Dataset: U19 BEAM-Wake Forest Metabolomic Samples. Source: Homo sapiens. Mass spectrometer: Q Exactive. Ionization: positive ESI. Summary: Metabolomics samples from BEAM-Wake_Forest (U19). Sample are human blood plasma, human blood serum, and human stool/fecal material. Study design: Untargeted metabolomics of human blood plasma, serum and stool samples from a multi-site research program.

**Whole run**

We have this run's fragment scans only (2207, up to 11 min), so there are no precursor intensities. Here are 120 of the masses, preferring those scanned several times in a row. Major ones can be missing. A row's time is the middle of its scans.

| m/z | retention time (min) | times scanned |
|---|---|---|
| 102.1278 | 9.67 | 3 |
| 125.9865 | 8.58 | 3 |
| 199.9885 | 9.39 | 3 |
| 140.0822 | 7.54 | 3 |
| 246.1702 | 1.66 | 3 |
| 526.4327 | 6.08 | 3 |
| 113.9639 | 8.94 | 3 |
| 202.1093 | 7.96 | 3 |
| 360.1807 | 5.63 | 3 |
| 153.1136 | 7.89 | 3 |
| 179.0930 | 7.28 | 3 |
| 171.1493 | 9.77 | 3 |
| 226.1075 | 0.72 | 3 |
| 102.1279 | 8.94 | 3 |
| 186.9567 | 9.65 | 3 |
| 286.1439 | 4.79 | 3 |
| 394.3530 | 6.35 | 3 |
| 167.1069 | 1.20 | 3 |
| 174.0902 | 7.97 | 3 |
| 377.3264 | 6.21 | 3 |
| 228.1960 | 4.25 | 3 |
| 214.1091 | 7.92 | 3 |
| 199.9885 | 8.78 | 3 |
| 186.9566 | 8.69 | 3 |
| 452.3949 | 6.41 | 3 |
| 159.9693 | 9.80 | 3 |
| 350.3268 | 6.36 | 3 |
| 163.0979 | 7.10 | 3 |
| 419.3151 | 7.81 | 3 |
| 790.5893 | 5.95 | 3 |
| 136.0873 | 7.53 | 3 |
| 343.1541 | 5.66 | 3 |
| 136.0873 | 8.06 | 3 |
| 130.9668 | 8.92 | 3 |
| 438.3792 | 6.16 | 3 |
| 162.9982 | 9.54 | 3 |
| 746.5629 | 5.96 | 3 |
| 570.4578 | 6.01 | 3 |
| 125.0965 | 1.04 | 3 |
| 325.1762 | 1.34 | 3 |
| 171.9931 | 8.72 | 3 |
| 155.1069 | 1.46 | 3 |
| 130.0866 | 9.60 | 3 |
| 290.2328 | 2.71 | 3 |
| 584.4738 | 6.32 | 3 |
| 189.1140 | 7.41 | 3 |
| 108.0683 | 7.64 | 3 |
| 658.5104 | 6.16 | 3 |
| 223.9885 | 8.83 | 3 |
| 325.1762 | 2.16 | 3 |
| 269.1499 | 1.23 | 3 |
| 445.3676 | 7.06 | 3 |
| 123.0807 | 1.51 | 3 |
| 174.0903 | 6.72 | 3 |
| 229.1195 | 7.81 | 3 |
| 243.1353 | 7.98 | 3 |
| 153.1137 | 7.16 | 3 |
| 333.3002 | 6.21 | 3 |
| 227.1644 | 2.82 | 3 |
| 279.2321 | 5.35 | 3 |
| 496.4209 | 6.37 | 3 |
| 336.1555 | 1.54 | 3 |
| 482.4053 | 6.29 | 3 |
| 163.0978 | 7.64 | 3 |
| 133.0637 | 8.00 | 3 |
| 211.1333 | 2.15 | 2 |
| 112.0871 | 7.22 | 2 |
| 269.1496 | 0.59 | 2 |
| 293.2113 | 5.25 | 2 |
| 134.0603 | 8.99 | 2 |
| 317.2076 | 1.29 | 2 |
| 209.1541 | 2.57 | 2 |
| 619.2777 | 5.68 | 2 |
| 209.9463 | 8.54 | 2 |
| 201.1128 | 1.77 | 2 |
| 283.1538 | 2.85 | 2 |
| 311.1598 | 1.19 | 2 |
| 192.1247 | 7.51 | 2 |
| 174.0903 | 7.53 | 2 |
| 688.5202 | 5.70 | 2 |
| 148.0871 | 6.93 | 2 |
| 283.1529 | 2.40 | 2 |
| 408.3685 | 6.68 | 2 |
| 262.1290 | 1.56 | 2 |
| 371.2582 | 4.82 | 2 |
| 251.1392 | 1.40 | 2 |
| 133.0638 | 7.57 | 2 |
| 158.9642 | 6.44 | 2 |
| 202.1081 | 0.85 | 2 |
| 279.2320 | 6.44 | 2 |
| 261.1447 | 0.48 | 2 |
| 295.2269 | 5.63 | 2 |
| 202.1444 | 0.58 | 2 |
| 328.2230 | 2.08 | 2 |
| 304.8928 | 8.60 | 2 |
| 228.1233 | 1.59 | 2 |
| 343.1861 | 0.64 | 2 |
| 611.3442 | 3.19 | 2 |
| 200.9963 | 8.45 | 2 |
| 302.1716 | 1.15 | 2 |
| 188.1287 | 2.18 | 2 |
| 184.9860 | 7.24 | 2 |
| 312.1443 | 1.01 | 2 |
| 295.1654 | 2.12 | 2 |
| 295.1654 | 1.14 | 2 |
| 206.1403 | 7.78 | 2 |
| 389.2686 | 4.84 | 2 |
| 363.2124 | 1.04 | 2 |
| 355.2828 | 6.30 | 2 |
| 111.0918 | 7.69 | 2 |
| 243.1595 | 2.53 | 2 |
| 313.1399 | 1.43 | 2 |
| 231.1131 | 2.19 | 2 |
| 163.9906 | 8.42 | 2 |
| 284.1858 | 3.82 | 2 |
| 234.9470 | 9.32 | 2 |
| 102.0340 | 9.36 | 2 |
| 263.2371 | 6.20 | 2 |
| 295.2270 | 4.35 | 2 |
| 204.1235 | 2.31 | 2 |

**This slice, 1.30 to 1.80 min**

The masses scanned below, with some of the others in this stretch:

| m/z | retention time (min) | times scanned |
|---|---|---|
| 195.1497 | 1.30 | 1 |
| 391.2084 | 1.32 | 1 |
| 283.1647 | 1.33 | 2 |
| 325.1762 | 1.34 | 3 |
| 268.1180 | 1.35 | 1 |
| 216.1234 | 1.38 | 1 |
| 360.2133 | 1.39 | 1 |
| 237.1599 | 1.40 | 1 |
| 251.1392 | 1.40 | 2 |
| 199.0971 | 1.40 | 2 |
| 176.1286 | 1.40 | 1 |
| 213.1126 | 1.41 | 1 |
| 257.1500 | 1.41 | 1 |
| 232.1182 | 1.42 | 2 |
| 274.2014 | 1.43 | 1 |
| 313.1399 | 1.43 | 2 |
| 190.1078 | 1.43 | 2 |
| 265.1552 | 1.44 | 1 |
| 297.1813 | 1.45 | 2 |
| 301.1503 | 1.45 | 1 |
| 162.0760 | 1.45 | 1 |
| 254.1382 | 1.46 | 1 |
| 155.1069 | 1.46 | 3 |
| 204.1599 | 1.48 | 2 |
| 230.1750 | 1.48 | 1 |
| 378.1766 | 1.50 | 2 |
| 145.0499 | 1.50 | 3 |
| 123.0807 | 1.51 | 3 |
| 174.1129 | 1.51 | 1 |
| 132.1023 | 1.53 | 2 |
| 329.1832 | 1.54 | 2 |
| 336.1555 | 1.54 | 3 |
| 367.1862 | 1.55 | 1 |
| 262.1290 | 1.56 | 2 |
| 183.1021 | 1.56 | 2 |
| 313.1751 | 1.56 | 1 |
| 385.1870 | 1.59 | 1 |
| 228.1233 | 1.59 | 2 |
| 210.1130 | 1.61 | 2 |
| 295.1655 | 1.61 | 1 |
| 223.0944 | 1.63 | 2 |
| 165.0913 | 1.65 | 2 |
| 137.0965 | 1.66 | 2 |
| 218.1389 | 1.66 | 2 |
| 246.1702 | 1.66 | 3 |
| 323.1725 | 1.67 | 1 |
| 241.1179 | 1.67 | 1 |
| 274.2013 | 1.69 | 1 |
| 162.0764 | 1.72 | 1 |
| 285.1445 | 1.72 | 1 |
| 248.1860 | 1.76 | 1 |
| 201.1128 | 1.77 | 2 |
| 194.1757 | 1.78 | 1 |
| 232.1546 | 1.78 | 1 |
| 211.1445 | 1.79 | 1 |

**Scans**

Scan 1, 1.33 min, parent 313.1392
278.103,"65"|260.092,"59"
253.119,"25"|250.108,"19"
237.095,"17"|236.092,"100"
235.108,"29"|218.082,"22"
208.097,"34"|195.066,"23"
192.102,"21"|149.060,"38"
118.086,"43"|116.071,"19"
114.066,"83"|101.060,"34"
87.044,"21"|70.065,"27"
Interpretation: Likely formula C14H17NO6 ([M+NH4]+, ion C14H21N2O6+).
Peaks:
  m/z 278.103 C14H16NO5+ (H2O + NH3 lost)
  m/z 260.092 C14H14NO4+ (2 H2O + NH3 lost)
  m/z 253.119 C12H17N2O4+ (C2H4O2 lost)
  m/z 250.108 C13H16NO4+ (CH5NO2 lost)
  m/z 236.092 C12H14NO4+ (C2H7NO2 lost)
  m/z 235.108 C12H15N2O3+ (C2H6O3 lost)
  m/z 218.082 C12H12NO3+
  m/z 208.097 C11H14NO3+
  m/z 195.066 C10H11O4+
  m/z 192.102 C11H14NO2+
  m/z 149.060 C9H9O2+
  m/z 118.086 C5H12NO2+
  m/z 101.060 C5H9O2+
  m/z 87.044 C4H7O2+
  m/z 70.065 C4H8N+

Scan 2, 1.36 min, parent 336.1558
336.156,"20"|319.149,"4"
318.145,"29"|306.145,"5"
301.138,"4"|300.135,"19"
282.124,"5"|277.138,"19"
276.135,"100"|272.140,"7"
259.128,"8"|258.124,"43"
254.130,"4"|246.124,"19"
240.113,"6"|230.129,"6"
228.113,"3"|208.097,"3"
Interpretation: Likely formula C16H21N3O5 ([M+H]+, ion C16H22N3O5+).
Peaks:
  m/z 336.156 C16H22N3O5+ (precursor)
  m/z 318.145 C16H20N3O4+ (H2O lost)
  m/z 306.145 C15H20N3O4+ (CH2O lost)
  m/z 300.135 C16H18N3O3+ (2 H2O lost)
  m/z 282.124 C16H16N3O2+ (3 H2O lost)
  m/z 276.135 C14H18N3O3+ (C2H4O2 lost)
  m/z 272.140 C15H18N3O2+ (CH2O2 + H2O lost)
  m/z 258.124 C14H16N3O2+ (C2H6O3 lost)
  m/z 246.124 C13H16N3O2+ (C3H6O3 lost)
  m/z 240.113 C14H14N3O+
  m/z 230.129 C13H16N3O+

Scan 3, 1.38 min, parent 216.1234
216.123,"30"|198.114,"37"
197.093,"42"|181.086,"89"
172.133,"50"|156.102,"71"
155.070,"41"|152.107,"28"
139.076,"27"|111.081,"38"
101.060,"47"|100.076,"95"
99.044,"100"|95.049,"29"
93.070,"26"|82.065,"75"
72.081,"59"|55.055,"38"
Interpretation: The ion is C10H18NO4+.
Peaks:
  m/z 216.123 C10H18NO4+ (precursor)
  m/z 198.114 C10H16NO3+ (H2O lost)
  m/z 181.086 C10H13O3+ (H2O + NH3 lost)
  m/z 172.133 C9H18NO2+ (CO2 lost)
  m/z 156.102 C8H14NO2+ (C2H4O2 lost)
  m/z 155.070 C8H11O3+ (C2H7NO lost)
  m/z 152.107 C9H14NO+ (CH2O2 + H2O lost)
  m/z 139.076 C8H11O2+ (C2H7NO2 lost)
  m/z 111.081 C7H11O+
  m/z 101.060 C5H9O2+
  m/z 100.076 C5H10NO+
  m/z 99.044 C5H7O2+
  m/z 95.049 C6H7O+
  m/z 93.070 C7H9+
  m/z 82.065 C5H8N+
  m/z 72.081 C4H10N+
  m/z 55.055 C4H7+

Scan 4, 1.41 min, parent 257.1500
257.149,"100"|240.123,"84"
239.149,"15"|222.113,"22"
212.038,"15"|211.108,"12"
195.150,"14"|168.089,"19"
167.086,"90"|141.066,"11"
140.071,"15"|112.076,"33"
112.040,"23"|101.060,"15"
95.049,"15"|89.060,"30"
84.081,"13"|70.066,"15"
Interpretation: Best ion formula, uncertain: C12H21N2O4+. Another ion of the same compound would help confirm this.
Peaks:
  m/z 257.149 C12H21N2O4+ (precursor)
  m/z 240.123 C12H18NO4+ (NH3 lost)
  m/z 222.113 C12H16NO3+ (H2O + NH3 lost)
  m/z 211.108 C10H15N2O3+ (C2H6O lost)
  m/z 195.150 C11H19N2O+ (CH2O3 lost)
  m/z 141.066 C6H9N2O2+
  m/z 140.071 C7H10NO2+
  m/z 112.076 C6H10NO+
  m/z 112.040 C5H6NO2+
  m/z 101.060 C5H9O2+
  m/z 95.049 C6H7O+
  m/z 89.060 C4H9O2+
  m/z 84.081 C5H10N+
  m/z 70.066 C4H8N+

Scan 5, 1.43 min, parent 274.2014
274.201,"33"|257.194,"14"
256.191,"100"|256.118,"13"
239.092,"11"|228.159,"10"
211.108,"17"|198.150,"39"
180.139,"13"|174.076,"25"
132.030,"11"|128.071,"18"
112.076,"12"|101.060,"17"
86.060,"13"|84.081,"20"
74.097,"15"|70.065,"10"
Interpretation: The ion is C14H28NO4+.
Peaks:
  m/z 274.201 C14H28NO4+ (precursor)
  m/z 256.191 C14H26NO3+ (H2O lost)
  m/z 228.159 C12H22NO3+ (C2H6O lost)
  m/z 198.150 C11H20NO2+ (C3H8O2 lost)
  m/z 180.139 C11H18NO+
  m/z 174.076 C7H12NO4+
  m/z 132.030 C4H6NO4+
  m/z 128.071 C6H10NO2+
  m/z 112.076 C6H10NO+
  m/z 101.060 C5H9O2+
  m/z 86.060 C4H8NO+
  m/z 84.081 C5H10N+
  m/z 74.097 C4H12N+
  m/z 70.065 C4H8N+

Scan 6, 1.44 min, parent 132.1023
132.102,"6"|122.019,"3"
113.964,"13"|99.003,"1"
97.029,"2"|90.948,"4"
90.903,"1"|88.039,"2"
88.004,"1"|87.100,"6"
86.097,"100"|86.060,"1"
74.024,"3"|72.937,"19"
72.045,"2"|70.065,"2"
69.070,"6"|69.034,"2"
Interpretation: Likely formula C6H13NO2 ([M+H]+, ion C6H14NO2+).
Peaks:
  m/z 132.102 C6H14NO2+ (precursor)
  m/z 86.097 C5H12N+ (CH2O2 lost)
  m/z 69.070 C5H9+ (CH5NO2 lost)
Ranked candidates for C6H13NO2 [M+H]+:
  22% Leucine, CC(C)CC(N)C(=O)O
  12% Isoleucine, CCC(C)C(N)C(=O)O
  5% Norleucine, CCCCC(N)C(=O)O
  61% not listed

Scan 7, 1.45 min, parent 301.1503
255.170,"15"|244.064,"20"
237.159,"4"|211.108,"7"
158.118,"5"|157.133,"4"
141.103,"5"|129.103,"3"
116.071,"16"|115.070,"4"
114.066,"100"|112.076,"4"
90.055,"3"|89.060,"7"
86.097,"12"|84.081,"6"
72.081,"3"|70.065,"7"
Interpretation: Small ions: 116.071 C5H10NO2+, 114.066 C4H8N3O+, 89.060 C4H9O2+, 86.097 C5H12N+, 84.081 C5H10N+, 70.065 C4H8N+. Formula candidates: C12H21N4O5+ 0.40.

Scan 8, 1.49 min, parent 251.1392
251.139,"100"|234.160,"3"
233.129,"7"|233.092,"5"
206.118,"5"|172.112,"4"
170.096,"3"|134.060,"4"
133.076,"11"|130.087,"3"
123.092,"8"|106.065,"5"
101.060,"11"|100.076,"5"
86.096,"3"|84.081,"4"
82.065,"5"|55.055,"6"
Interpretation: Likely formula C13H18N2O3 ([M+H]+, ion C13H19N2O3+).
Peaks:
  m/z 251.139 C13H19N2O3+ (precursor)
  m/z 233.129 C13H17N2O2+ (H2O lost)
  m/z 206.118 C12H16NO2+ (CH3NO lost)
  m/z 172.112 C12H14N+ (CH5NO3 lost)
  m/z 170.096 C12H12N+
  m/z 134.060 C8H8NO+
  m/z 133.076 C8H9N2+
  m/z 130.087 C6H12NO2+
  m/z 123.092 C7H11N2+
  m/z 106.065 C7H8N+
  m/z 101.060 C5H9O2+
  m/z 100.076 C5H10NO+
  m/z 86.096 C5H12N+
  m/z 84.081 C5H10N+
  m/z 82.065 C5H8N+
  m/z 55.055 C4H7+

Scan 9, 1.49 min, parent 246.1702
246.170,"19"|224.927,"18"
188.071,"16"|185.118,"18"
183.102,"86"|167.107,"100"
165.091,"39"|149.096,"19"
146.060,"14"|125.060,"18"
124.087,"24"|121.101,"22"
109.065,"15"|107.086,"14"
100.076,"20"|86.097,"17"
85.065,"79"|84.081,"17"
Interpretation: Likely formula C12H20O4 ([M+NH4]+, ion C12H24NO4+).
Peaks:
  m/z 246.170 C12H24NO4+ (precursor)
  m/z 185.118 C10H17O3+ (C2H7NO lost)
  m/z 183.102 C10H15O3+
  m/z 167.107 C10H15O2+
  m/z 165.091 C10H13O2+
  m/z 149.096 C10H13O+
  m/z 125.060 C7H9O2+
  m/z 121.101 C9H13+
  m/z 109.065 C7H9O+
  m/z 107.086 C8H11+
  m/z 85.065 C5H9O+

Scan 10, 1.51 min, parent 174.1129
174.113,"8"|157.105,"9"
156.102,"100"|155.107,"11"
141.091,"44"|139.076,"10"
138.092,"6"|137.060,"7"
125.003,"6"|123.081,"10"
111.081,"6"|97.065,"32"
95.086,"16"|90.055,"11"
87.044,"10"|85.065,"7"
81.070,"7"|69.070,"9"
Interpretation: The ion is C8H16NO3+.
Peaks:
  m/z 174.113 C8H16NO3+ (precursor)
  m/z 156.102 C8H14NO2+ (H2O lost)
  m/z 139.076 C8H11O2+ (H2O + NH3 lost)
  m/z 138.092 C8H12NO+ (2 H2O lost)
  m/z 111.081 C7H11O+ (CH5NO2 lost)
  m/z 97.065 C6H9O+ (C2H7NO2 lost)
  m/z 95.086 C7H11+ (CH5NO3 lost)
  m/z 90.055 C3H8NO2+ (C5H8O lost)
  m/z 87.044 C4H7O2+ (C4H9NO lost)
  m/z 85.065 C5H9O+ (C3H7NO2 lost)
  m/z 81.070 C6H9+ (C2H7NO3 lost)
  m/z 69.070 C5H9+

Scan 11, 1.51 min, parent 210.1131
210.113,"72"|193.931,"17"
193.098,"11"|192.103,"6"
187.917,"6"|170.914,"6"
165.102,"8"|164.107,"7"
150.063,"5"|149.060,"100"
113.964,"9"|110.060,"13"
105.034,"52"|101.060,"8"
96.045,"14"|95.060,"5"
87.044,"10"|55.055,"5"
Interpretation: The ion is C11H16NO3+.
Peaks:
  m/z 210.113 C11H16NO3+ (precursor)
  m/z 192.103 C11H14NO2+ (H2O lost)
  m/z 164.107 C10H14NO+ (CH2O2 lost)
  m/z 149.060 C9H9O2+ (C2H7NO lost)
  m/z 110.060 C6H8NO+
  m/z 105.034 C7H5O+
  m/z 101.060 C5H9O2+
  m/z 96.045 C5H6NO+
  m/z 87.044 C4H7O2+
  m/z 55.055 C4H7+
Ranked candidates for C11H15NO3 [M+H]+:
  21% N,N-bis(2-hydroxyethyl)benzamide, O=C(c1ccccc1)N(CCO)CCO
  79% not listed

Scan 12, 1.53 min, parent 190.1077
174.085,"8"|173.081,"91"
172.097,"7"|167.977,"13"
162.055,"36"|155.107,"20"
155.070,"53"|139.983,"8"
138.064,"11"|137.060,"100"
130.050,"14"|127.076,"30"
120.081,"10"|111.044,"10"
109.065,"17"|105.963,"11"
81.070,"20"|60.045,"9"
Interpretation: The ion is C8H16NO4+.
Peaks:
  m/z 173.081 C8H13O4+ (NH3 lost)
  m/z 172.097 C8H14NO3+ (H2O lost)
  m/z 155.070 C8H11O3+ (H2O + NH3 lost)
  m/z 137.060 C8H9O2+ (2 H2O + NH3 lost)
  m/z 127.076 C7H11O2+ (CH5NO2 lost)
  m/z 111.044 C6H7O2+
  m/z 109.065 C7H9O+
  m/z 81.070 C6H9+

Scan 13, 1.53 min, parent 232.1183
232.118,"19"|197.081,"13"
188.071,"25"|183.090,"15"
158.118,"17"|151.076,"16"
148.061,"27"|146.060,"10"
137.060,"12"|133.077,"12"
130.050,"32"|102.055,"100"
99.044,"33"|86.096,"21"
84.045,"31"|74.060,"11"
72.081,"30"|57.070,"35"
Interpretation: Best ion formula, uncertain: C10H18NO5+.
Peaks:
  m/z 232.118 C10H18NO5+ (precursor)
  m/z 197.081 C10H13O4+ (H2O + NH3 lost)
  m/z 183.090 C9H13NO3+•
  m/z 158.118 C8H16NO2+ (C2H2O3 lost)
  m/z 151.076 C9H11O2+
  m/z 148.061 C5H10NO4+ (C5H8O lost)
  m/z 146.060 C9H8NO+
  m/z 137.060 C8H9O2+
  m/z 130.050 C5H8NO3+
  m/z 102.055 C4H8NO2+
  m/z 99.044 C5H7O2+
  m/z 86.096 C5H12N+
  m/z 84.045 C4H6NO+
  m/z 74.060 C3H8NO+
  m/z 72.081 C4H10N+
  m/z 57.070 C4H9+

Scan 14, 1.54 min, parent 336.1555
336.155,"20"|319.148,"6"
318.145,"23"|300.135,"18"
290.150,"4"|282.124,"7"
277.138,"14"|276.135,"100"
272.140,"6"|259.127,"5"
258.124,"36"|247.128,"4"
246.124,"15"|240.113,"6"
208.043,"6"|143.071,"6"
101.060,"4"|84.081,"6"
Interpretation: Likely formula C16H21N3O5 ([M+H]+, ion C16H22N3O5+).
Peaks:
  m/z 336.155 C16H22N3O5+ (precursor)
  m/z 318.145 C16H20N3O4+ (H2O lost)
  m/z 300.135 C16H18N3O3+ (2 H2O lost)
  m/z 290.150 C15H20N3O3+ (CH2O2 lost)
  m/z 282.124 C16H16N3O2+ (3 H2O lost)
  m/z 276.135 C14H18N3O3+ (C2H4O2 lost)
  m/z 272.140 C15H18N3O2+ (CH2O2 + H2O lost)
  m/z 258.124 C14H16N3O2+ (C2H6O3 lost)
  m/z 246.124 C13H16N3O2+ (C3H6O3 lost)
  m/z 240.113 C14H14N3O+
  m/z 143.071 C7H11O3+
  m/z 101.060 C5H9O2+
  m/z 84.081 C5H10N+

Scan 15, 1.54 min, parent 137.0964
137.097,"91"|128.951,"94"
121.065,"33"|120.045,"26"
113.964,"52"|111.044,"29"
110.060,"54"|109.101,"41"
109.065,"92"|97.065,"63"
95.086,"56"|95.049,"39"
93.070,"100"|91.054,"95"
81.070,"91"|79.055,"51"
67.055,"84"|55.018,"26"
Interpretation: The ion is C9H13O+.
Peaks:
  m/z 137.097 C9H13O+ (precursor)
  m/z 121.065 C8H9O+ (CH4 lost)
  m/z 109.101 C8H13+ (CO lost)
  m/z 109.065 C7H9O+ (C2H4 lost)
  m/z 97.065 C6H9O+ (C3H4 lost)
  m/z 95.086 C7H11+ (C2H2O lost)
  m/z 95.049 C6H7O+ (C3H6 lost)
  m/z 93.070 C7H9+ (C2H4O lost)
  m/z 91.054 C7H7+ (C2H6O lost)
  m/z 81.070 C6H9+ (C3H4O lost)
  m/z 79.055 C6H7+ (C3H6O lost)
  m/z 67.055 C5H7+ (C4H6O lost)
  m/z 55.018 C3H3O+ (C6H10 lost)

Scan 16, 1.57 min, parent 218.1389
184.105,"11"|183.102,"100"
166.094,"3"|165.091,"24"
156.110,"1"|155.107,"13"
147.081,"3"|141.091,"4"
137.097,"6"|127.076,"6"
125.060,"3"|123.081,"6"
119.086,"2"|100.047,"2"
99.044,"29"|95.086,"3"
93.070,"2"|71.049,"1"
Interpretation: Likely formula C10H16O4 ([M+NH4]+, ion C10H20NO4+).
Peaks:
  m/z 183.102 C10H15O3+ (H2O + NH3 lost)
  m/z 165.091 C10H13O2+ (2 H2O + NH3 lost)
  m/z 155.107 C9H15O2+ (CH5NO2 lost)
  m/z 137.097 C9H13O+
  m/z 127.076 C7H11O2+ (C3H9NO2 lost)
  m/z 123.081 C8H11O+
  m/z 99.044 C5H7O2+
Ranked candidates for C10H16O4 [M+NH4]+:
  18% 6,9-dioxo-decanoic acid, CC(=O)CCC(=O)CCCCC(=O)O
  82% not listed

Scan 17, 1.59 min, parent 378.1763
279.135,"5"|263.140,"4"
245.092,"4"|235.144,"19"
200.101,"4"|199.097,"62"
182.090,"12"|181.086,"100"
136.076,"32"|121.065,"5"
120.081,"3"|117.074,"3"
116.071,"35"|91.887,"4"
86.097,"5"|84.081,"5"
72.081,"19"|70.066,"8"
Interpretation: The ion is C16H28NO9+.
Peaks:
  m/z 199.097 C10H15O4+
  m/z 181.086 C10H13O3+
  m/z 121.065 C8H9O+

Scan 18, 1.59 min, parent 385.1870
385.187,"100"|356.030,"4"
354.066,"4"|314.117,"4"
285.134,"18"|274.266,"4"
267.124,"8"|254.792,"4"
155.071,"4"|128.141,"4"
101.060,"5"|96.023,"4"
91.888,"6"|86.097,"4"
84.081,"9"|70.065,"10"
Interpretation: Small ions: 101.060 C5H9O2+, 86.097 C5H12N+, 84.081 C5H10N+, 70.065 C4H8N+. Often a marker: 86.097 (leucine or isoleucine immonium), 84.081 (lysine or pipecolate immonium), 70.065 (proline immonium); isomers are possible. Formula candidates: C20H25N4O4+ 0.32.

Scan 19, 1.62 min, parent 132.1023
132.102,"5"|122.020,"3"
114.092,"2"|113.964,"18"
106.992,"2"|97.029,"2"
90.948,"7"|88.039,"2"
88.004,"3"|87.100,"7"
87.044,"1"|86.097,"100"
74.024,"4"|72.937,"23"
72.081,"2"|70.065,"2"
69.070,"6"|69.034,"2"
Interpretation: Likely formula C6H13NO2 ([M+H]+, ion C6H14NO2+). Class: Carboxylic acids and derivatives.
Peaks:
  m/z 132.102 C6H14NO2+ (precursor)
  m/z 86.097 C5H12N+ (CH2O2 lost)
  m/z 69.070 C5H9+ (CH5NO2 lost)
Ranked candidates for C6H13NO2 [M+H]+:
  22% Leucine, CC(C)CC(N)C(=O)O
  12% Isoleucine, CCC(C)C(N)C(=O)O
  5% Norleucine, CCCCC(N)C(=O)O
  61% not listed

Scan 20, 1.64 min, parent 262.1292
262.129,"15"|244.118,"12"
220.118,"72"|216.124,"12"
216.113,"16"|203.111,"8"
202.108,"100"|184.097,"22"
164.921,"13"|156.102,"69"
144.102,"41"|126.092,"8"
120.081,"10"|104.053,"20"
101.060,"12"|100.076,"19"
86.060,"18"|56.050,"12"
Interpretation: Likely formula C11H19NO6 ([M+H]+, ion C11H20NO6+).
Peaks:
  m/z 262.129 C11H20NO6+ (precursor)
  m/z 244.118 C11H18NO5+ (H2O lost)
  m/z 220.118 C9H18NO5+ (C2H2O lost)
  m/z 216.124 C10H18NO4+ (CH2O2 lost)
  m/z 202.108 C9H16NO4+ (C2H4O2 lost)
  m/z 184.097 C9H14NO3+ (C2H6O3 lost)
  m/z 156.102 C8H14NO2+
  m/z 144.102 C7H14NO2+
  m/z 126.092 C7H12NO+
  m/z 120.081 C8H10N+
  m/z 101.060 C5H9O2+
  m/z 100.076 C5H10NO+
  m/z 86.060 C4H8NO+
  m/z 56.050 C3H6N+

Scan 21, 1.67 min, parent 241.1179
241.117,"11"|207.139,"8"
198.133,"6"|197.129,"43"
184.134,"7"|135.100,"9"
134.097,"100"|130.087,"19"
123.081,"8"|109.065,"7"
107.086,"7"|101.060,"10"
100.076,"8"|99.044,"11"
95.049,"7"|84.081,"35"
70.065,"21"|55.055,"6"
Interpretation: The ion is C11H17N2O4+.
Peaks:
  m/z 241.117 C11H17N2O4+ (precursor)
  m/z 197.129 C10H17N2O2+ (CO2 lost)
  m/z 134.097 C9H12N+
  m/z 130.087 C6H12NO2+
  m/z 123.081 C8H11O+
  m/z 109.065 C7H9O+
  m/z 107.086 C8H11+
  m/z 101.060 C5H9O2+
  m/z 100.076 C5H10NO+
  m/z 99.044 C5H7O2+
  m/z 95.049 C6H7O+
  m/z 84.081 C5H10N+
  m/z 70.065 C4H8N+
  m/z 55.055 C4H7+

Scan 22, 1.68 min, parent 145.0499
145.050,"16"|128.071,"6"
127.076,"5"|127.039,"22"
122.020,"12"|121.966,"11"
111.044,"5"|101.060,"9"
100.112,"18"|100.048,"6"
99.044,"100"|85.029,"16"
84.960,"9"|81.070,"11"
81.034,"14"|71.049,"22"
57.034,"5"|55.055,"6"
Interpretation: The ion is C6H9O4+.
Peaks:
  m/z 145.050 C6H9O4+ (precursor)
  m/z 127.039 C6H7O3+ (H2O lost)
  m/z 101.060 C5H9O2+ (CO2 lost)
  m/z 99.044 C5H7O2+ (CH2O2 lost)
  m/z 85.029 C4H5O2+ (C2H4O2 lost)
  m/z 81.034 C5H5O+ (CH2O2 + H2O lost)
  m/z 71.049 C4H7O+ (C2H2O3 lost)
  m/z 57.034 C3H5O+ (C3H4O3 lost)
  m/z 55.055 C4H7+ (C2H2O4 lost)

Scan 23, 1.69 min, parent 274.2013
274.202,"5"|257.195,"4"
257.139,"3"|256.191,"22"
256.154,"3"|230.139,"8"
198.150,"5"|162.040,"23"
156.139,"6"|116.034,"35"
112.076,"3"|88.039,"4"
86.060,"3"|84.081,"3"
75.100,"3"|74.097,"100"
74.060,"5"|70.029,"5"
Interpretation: Best ion formula, uncertain: C14H28NO4+.
Peaks:
  m/z 274.202 C14H28NO4+ (precursor)
  m/z 256.191 C14H26NO3+ (H2O lost)
  m/z 230.139 C11H20NO4+ (C3H8 lost)
  m/z 198.150 C11H20NO2+ (C3H8O2 lost)
  m/z 156.139 C9H18NO+
  m/z 116.034 C4H6NO3+
  m/z 74.097 C4H12N+
  m/z 74.060 C3H8NO+
  m/z 70.029 C3H4NO+

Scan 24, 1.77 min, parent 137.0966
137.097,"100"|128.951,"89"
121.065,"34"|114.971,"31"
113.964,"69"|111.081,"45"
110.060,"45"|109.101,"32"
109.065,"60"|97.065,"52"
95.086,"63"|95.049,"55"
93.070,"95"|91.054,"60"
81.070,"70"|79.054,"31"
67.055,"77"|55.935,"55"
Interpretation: The ion is C9H13O+.
Peaks:
  m/z 137.097 C9H13O+ (precursor)
  m/z 121.065 C8H9O+ (CH4 lost)
  m/z 111.081 C7H11O+ (C2H2 lost)
  m/z 109.101 C8H13+ (CO lost)
  m/z 109.065 C7H9O+ (C2H4 lost)
  m/z 97.065 C6H9O+ (C3H4 lost)
  m/z 95.086 C7H11+ (C2H2O lost)
  m/z 95.049 C6H7O+ (C3H6 lost)
  m/z 93.070 C7H9+ (C2H4O lost)
  m/z 91.054 C7H7+ (C2H6O lost)
  m/z 81.070 C6H9+ (C3H4O lost)
  m/z 79.054 C6H7+ (C3H6O lost)
  m/z 67.055 C5H7+ (C4H6O lost)

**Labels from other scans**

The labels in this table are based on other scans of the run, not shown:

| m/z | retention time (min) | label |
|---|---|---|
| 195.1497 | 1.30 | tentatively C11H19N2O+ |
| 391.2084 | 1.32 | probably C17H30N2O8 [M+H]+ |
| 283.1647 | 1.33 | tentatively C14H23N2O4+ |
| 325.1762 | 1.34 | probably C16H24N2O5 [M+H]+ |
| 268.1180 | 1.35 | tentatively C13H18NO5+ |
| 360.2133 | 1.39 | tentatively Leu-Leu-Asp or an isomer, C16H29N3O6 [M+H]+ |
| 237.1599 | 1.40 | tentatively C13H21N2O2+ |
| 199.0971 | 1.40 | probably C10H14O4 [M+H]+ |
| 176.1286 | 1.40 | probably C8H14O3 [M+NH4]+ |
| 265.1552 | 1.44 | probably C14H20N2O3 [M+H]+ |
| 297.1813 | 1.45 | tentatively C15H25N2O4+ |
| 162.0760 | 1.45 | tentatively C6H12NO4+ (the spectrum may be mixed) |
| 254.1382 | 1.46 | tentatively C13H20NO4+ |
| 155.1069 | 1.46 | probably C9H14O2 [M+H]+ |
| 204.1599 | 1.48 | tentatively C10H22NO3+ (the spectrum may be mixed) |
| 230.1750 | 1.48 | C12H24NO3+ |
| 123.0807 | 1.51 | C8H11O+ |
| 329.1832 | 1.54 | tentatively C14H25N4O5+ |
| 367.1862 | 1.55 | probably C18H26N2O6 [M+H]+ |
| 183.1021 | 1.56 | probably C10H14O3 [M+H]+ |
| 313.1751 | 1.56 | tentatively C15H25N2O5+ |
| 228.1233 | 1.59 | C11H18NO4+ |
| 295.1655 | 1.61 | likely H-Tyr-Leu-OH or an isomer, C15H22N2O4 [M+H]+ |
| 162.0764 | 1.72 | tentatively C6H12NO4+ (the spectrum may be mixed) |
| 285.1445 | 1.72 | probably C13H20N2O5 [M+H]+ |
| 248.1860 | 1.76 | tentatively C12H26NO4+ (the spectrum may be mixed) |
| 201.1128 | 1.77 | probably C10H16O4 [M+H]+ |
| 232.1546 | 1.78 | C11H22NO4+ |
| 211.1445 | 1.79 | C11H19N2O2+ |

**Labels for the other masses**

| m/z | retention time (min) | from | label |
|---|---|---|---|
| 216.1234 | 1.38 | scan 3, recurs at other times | C10H18NO4+ (perhaps background, or a peak's tail) |
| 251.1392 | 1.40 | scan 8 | probably C13H18N2O3 [M+H]+ |
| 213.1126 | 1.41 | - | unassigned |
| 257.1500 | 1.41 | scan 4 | tentatively C12H21N2O4+ |
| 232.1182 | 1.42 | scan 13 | tentatively C10H18NO5+ |
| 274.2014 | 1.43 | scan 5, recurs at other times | C14H28NO4+ (perhaps background, or a peak's tail) |
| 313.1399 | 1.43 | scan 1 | probably C14H17NO6 [M+NH4]+ |
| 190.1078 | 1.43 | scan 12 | C8H16NO4+ |
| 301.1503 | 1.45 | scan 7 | unassigned |
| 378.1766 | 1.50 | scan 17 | C16H28NO9+ |
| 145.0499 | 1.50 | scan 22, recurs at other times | C6H9O4+ (perhaps background, or a peak's tail) |
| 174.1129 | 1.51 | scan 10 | C8H16NO3+ |
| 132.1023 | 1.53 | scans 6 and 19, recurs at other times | probably C6H13NO2 [M+H]+ (perhaps background, or a peak's tail) |
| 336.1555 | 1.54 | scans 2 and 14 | probably C16H21N3O5 [M+H]+ |
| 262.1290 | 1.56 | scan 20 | probably C11H19NO6 [M+H]+ |
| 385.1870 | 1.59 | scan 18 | unassigned |
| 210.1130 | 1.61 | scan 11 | C11H16NO3+ |
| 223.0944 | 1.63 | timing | probably [M+Na]+ of the molecule that gives 218.1389 (C10H16O4) |
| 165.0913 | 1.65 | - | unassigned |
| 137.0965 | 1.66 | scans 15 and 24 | C9H13O+ |
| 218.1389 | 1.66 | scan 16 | probably C10H16O4 [M+NH4]+ |
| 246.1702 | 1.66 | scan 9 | probably C12H20O4 [M+NH4]+ |
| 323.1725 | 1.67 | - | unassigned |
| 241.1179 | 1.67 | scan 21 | C11H17N2O4+ |
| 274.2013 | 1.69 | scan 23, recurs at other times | tentatively C14H28NO4+ (perhaps background, or a peak's tail) |
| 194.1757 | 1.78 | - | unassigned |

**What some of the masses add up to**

- At 1.66 min, 2 masses probably come from one molecule, C10H16O4: 218.1389 [M+NH4]+ and 223.0944 [M+Na]+.